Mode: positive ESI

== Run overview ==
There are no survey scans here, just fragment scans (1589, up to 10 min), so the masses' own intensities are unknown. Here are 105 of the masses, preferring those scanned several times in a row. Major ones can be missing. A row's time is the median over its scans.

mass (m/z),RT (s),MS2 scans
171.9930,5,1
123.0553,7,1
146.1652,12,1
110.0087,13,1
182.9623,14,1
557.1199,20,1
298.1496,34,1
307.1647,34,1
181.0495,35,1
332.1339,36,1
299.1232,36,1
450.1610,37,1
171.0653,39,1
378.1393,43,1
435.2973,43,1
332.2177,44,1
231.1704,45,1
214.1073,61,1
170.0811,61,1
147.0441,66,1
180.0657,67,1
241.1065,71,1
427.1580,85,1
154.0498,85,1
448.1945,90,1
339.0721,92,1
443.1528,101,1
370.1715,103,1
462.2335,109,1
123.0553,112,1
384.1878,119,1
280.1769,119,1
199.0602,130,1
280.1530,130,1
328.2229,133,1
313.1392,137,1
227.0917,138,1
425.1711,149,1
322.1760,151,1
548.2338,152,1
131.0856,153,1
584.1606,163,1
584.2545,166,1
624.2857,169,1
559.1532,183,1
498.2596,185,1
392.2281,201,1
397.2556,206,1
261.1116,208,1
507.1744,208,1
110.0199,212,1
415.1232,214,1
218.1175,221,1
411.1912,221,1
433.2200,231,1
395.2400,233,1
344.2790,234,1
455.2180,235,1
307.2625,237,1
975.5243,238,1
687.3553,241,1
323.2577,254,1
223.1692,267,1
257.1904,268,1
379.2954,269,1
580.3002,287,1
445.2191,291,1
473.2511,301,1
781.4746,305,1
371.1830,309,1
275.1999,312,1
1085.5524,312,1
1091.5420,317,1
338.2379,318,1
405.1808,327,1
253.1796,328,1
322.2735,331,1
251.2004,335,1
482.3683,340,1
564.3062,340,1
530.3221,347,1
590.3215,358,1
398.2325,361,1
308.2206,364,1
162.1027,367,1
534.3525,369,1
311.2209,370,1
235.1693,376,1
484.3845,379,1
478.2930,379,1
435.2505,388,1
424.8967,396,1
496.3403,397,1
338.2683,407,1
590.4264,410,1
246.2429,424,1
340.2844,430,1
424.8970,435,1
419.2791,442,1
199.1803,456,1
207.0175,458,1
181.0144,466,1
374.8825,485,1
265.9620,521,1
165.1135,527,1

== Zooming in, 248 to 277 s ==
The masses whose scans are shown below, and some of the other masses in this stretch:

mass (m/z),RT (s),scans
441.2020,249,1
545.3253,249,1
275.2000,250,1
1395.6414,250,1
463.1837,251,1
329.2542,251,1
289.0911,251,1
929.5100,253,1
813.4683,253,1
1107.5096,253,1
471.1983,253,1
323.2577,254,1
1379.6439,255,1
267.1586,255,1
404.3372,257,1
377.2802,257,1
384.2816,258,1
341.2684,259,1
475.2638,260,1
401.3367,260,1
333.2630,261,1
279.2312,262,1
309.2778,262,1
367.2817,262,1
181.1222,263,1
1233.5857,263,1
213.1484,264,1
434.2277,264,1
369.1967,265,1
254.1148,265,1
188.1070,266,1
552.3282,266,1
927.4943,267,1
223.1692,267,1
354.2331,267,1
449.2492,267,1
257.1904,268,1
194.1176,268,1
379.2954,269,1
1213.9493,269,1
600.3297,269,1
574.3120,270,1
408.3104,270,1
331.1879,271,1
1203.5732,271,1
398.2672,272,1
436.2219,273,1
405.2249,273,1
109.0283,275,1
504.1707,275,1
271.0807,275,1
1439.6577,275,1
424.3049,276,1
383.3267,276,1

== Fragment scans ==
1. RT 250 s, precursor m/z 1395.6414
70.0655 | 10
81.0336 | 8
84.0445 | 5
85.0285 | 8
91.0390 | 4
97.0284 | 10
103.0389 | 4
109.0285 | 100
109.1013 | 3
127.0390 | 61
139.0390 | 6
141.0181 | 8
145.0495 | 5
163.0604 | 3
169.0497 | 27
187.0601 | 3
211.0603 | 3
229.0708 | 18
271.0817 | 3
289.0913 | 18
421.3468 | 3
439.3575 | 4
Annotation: Low-mass fragments fit 109.0285 C6H5O2+, 85.0285 C4H5O2+, 81.0336 C5H5O+, 70.0655 C4H8N+.

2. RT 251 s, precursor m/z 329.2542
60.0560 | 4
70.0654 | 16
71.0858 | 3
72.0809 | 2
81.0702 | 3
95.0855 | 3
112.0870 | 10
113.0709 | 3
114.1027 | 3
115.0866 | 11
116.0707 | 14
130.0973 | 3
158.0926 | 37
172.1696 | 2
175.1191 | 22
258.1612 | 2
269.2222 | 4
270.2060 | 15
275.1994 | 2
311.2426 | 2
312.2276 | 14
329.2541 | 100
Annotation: Assigned ions: 175.1191 C6H15N4O2+, 158.0926 C6H12N3O2+, 70.0654 C4H8N+. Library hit: C10:0 N-Acyl Arginine; C16H32N4O3; [M+H]+; CCCCCCCCCC(=O)NC(CCCN=C(N)N)C(=O)O. Regioisomers cannot be ruled out by MS2.

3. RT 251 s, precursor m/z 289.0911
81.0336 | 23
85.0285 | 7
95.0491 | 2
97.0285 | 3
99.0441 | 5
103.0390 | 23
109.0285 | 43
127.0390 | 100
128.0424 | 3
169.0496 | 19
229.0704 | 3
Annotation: Peaks explained: 127.0390 C6H7O3+, 109.0285 C6H5O2+. The ion is C12H17O8+.

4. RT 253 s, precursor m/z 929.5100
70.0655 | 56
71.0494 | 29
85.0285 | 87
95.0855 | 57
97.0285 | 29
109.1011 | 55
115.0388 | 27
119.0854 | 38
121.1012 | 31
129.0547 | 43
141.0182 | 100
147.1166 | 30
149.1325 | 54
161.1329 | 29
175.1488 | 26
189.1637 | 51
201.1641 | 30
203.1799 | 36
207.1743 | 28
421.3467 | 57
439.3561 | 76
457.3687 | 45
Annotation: Low-mass fragments fit 149.1325 C11H17+, 109.1011 C8H13+, 95.0855 C7H11+, 85.0285 C4H5O2+, 70.0655 C4H8N+.

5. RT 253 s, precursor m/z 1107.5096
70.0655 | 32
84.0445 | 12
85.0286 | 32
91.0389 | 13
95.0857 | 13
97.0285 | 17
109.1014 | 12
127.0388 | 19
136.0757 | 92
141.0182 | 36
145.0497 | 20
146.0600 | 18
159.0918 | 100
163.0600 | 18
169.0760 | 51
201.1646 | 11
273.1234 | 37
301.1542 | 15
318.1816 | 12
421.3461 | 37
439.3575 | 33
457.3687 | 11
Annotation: Fragment formulas: 421.3461 C30H45O+, 273.1234 C15H17N2O3+, 169.0760 C11H9N2+, 159.0918 C10H11N2+, 141.0182 C6H5O4+, 136.0757 C8H10NO+. Best ion formula, uncertain: C56H71N10O14+.

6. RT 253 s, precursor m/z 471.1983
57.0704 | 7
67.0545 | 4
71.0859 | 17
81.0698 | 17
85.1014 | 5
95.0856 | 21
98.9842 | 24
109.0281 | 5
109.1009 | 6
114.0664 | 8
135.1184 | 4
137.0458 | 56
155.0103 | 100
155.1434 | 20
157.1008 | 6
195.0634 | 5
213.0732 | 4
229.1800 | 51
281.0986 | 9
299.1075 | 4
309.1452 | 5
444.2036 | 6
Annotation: Low-mass fragments fit 155.1434 C10H19O+, 95.0856 C7H11+, 81.0698 C6H9+, 71.0859 C5H11+, 57.0704 C4H9+.

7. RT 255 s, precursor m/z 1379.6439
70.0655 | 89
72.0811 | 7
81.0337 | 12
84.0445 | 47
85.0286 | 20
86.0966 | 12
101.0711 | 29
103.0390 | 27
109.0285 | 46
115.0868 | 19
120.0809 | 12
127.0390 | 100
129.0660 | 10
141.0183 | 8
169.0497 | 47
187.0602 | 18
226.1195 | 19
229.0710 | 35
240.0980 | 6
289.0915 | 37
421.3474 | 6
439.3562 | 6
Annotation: Low-mass fragments fit 127.0390 C6H7O3+, 109.0285 C6H5O2+, 101.0711 C4H9N2O+, 84.0445 C4H6NO+, 70.0655 C4H8N+.

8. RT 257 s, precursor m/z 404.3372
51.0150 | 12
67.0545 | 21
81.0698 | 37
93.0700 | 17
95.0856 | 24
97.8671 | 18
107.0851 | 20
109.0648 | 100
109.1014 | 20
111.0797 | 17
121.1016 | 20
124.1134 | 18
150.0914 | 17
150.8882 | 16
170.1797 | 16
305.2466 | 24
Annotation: Ranked ion formulas (unconfirmed): C22H46NO5+, score 0.82. If C22H46NO5+: peaks explained: 305.2466 C20H33O2+, 109.1014 C8H13+, 109.0648 C7H9O+, 95.0856 C7H11+, 81.0698 C6H9+, 67.0545 C5H7+.

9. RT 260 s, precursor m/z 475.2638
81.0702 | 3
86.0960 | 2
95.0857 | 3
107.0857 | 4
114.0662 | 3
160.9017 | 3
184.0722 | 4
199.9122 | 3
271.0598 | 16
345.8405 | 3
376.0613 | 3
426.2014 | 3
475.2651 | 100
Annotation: Low-mass fragments fit 114.0662 C4H8N3O+, 107.0857 C8H11+, 95.0857 C7H11+, 86.0960 C5H12N+, 81.0702 C6H9+.

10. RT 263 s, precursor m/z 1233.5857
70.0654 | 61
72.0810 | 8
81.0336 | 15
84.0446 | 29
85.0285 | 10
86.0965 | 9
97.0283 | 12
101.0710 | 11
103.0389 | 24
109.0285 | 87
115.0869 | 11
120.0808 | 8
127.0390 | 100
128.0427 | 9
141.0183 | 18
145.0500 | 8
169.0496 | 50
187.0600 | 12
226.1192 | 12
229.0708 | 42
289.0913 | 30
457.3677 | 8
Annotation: Low-mass fragments fit 109.0285 C6H5O2+, 103.0389 C4H7O3+, 84.0446 C4H6NO+, 81.0336 C5H5O+, 70.0654 C4H8N+.

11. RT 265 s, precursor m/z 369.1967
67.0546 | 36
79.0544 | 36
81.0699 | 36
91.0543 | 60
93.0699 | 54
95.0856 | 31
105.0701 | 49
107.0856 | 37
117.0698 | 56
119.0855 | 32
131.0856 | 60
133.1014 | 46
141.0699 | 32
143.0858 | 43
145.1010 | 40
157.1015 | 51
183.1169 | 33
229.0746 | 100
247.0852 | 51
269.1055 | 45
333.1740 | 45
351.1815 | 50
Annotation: Low-mass fragments fit 157.1015 C12H13+, 131.0856 C10H11+, 117.0698 C9H9+, 93.0699 C7H9+, 91.0543 C7H7+.

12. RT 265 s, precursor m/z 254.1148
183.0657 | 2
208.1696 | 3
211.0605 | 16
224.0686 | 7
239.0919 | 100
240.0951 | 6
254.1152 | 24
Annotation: C14H17NNaO2+; most likely C14H17NO2 as [M+Na]+. No structure assigned. Another ion of the same compound would help confirm this.

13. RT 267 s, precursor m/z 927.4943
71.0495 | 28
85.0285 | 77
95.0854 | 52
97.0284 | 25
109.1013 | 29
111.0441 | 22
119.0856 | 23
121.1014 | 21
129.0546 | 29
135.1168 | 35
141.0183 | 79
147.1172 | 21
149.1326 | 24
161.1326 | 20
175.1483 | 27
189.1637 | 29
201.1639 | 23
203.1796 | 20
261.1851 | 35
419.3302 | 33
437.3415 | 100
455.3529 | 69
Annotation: Low-mass fragments fit 135.1168 C10H15+, 109.1013 C8H13+, 95.0854 C7H11+, 85.0285 C4H5O2+, 71.0495 C4H7O+.

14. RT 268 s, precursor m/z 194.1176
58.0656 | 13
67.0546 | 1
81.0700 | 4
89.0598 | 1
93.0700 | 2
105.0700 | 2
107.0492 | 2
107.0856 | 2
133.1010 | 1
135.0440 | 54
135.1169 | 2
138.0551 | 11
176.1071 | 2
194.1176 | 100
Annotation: Fragment formulas: 138.0551 C7H8NO2+, 135.0440 C8H7O2+, 81.0700 C6H9+, 58.0656 C3H8N+. The ion is C11H16NO2+.

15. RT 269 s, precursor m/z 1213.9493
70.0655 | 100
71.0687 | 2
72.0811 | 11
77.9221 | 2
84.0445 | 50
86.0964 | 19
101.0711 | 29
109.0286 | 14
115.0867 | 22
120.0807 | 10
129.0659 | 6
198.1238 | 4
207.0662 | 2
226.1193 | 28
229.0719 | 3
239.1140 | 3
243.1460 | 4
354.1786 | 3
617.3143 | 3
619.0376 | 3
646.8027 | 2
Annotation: Low-mass fragments fit 115.0867 C5H11N2O+, 101.0711 C4H9N2O+, 86.0964 C5H12N+, 84.0445 C4H6NO+, 70.0655 C4H8N+.

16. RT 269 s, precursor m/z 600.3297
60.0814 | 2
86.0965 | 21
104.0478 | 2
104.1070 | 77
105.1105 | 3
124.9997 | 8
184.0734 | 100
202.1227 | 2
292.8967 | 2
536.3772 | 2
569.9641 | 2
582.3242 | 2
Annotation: Assigned ions: 184.0734 C5H15NO4P+, 124.9997 C2H6O4P+, 104.1070 C5H14NO+, 86.0965 C5H12N+. C30H51NO9P+; most likely C30H50NO9P as [M+H]+. No structure assigned. Class: Glycerophospholipids.

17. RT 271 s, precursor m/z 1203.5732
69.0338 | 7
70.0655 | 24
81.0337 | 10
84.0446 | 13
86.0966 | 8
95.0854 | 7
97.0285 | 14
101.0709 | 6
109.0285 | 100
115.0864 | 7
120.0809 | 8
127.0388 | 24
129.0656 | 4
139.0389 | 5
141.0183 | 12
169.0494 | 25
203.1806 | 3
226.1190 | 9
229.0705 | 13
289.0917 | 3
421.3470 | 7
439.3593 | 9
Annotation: Low-mass fragments fit 109.0285 C6H5O2+, 97.0285 C5H5O2+, 84.0446 C4H6NO+, 81.0337 C5H5O+, 70.0655 C4H8N+.

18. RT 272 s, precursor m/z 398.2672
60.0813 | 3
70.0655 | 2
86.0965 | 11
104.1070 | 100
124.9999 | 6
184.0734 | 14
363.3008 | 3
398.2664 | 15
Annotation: Peaks explained: 184.0734 C5H15NO4P+, 104.1070 C5H14NO+, 86.0965 C5H12N+. A weak lead: LPC O-10:0, C18H40NO6P, [M+H]+.

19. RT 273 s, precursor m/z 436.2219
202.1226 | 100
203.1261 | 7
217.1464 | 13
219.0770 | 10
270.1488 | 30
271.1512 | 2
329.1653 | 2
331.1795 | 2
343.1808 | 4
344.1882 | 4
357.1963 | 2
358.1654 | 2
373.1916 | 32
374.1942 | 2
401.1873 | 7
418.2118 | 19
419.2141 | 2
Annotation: Comes out with scan 18, and the two masses fit one molecule, C18H40NO6P, as [M+H]+ there and [M+K]+ here. Likely the lipid LPC O-10:0 (C18H40NO6P, [M+K]+). Another ion of the same compound would help confirm this.

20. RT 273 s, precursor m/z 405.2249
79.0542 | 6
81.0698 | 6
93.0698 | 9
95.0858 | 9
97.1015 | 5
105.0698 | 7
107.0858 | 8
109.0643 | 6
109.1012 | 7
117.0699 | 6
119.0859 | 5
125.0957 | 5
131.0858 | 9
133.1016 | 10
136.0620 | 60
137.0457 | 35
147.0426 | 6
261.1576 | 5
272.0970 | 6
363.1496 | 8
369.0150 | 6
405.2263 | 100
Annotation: Best ion formula, uncertain: C21H34NaO6+. Another ion of the same compound would help confirm this.

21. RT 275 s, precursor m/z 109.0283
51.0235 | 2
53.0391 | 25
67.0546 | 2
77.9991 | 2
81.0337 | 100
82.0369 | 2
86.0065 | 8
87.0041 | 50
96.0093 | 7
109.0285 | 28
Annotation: Assigned product ions: 81.0337 C5H5O+, 53.0391 C4H5+. The ion is C6H5O2+.

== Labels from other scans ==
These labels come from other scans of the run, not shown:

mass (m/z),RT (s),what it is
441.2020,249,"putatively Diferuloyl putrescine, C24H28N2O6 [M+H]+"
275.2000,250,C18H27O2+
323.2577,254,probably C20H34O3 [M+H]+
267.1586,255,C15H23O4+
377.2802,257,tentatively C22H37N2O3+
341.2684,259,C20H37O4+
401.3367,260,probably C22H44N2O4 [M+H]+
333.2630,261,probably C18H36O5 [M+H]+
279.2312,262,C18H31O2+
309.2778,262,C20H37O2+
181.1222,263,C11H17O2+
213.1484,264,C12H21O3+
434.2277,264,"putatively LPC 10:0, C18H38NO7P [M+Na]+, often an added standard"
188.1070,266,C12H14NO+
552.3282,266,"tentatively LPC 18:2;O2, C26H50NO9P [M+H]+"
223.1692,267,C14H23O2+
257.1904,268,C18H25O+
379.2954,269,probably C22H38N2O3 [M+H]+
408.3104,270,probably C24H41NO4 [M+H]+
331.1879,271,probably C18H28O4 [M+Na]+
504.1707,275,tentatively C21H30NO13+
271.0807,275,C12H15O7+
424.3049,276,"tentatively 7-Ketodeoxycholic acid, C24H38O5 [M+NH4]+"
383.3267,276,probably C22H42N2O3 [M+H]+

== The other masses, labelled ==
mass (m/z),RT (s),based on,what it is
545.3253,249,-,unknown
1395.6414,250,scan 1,unknown
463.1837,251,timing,probably [M+Na]+ of the molecule that gives 441.2020 (putatively Diferuloyl putrescine)
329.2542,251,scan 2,"putatively C10:0 N-Acyl Arginine, C16H32N4O3 [M+H]+"
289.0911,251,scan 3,C12H17O8+
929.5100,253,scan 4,unknown
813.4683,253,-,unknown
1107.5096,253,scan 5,tentatively C56H71N10O14+
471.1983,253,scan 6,unknown
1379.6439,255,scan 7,unknown
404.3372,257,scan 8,unknown
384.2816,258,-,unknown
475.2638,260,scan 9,unknown
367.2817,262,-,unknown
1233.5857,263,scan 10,unknown
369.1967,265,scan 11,unknown
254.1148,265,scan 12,probably C14H17NO2 [M+Na]+
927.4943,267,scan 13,unknown
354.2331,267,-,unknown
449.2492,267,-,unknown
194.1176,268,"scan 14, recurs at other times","C11H16NO2+ (perhaps background, or a peak's tail)"
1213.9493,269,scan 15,unknown
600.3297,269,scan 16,probably C30H50NO9P [M+H]+
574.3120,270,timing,probably [M+Na]+ of the molecule that gives 552.3282 (tentatively LPC 18:2;O2)
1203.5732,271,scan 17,unknown
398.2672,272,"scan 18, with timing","probably [M+H]+ of the molecule that gives 436.2219 (likely LPC O-10:0), often an added standard"
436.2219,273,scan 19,"likely LPC O-10:0, C18H40NO6P [M+K]+, often an added standard"
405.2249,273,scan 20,tentatively C21H34NaO6+
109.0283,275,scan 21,C6H5O2+
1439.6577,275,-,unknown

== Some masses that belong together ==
- At 249 s, 2 masses probably come from one molecule, putatively Diferuloyl putrescine (C24H28N2O6): 441.2020 [M+H]+ and 463.1837 [M+Na]+.
- At 266 s, 2 masses probably come from one molecule, tentatively LPC 18:2;O2 (C26H50NO9P): 552.3282 [M+H]+ and 574.3120 [M+Na]+.
- At 273 s, 2 masses probably come from one molecule, likely LPC O-10:0 (C18H40NO6P), often an added standard: 436.2219 [M+K]+ and 398.2672 [M+H]+.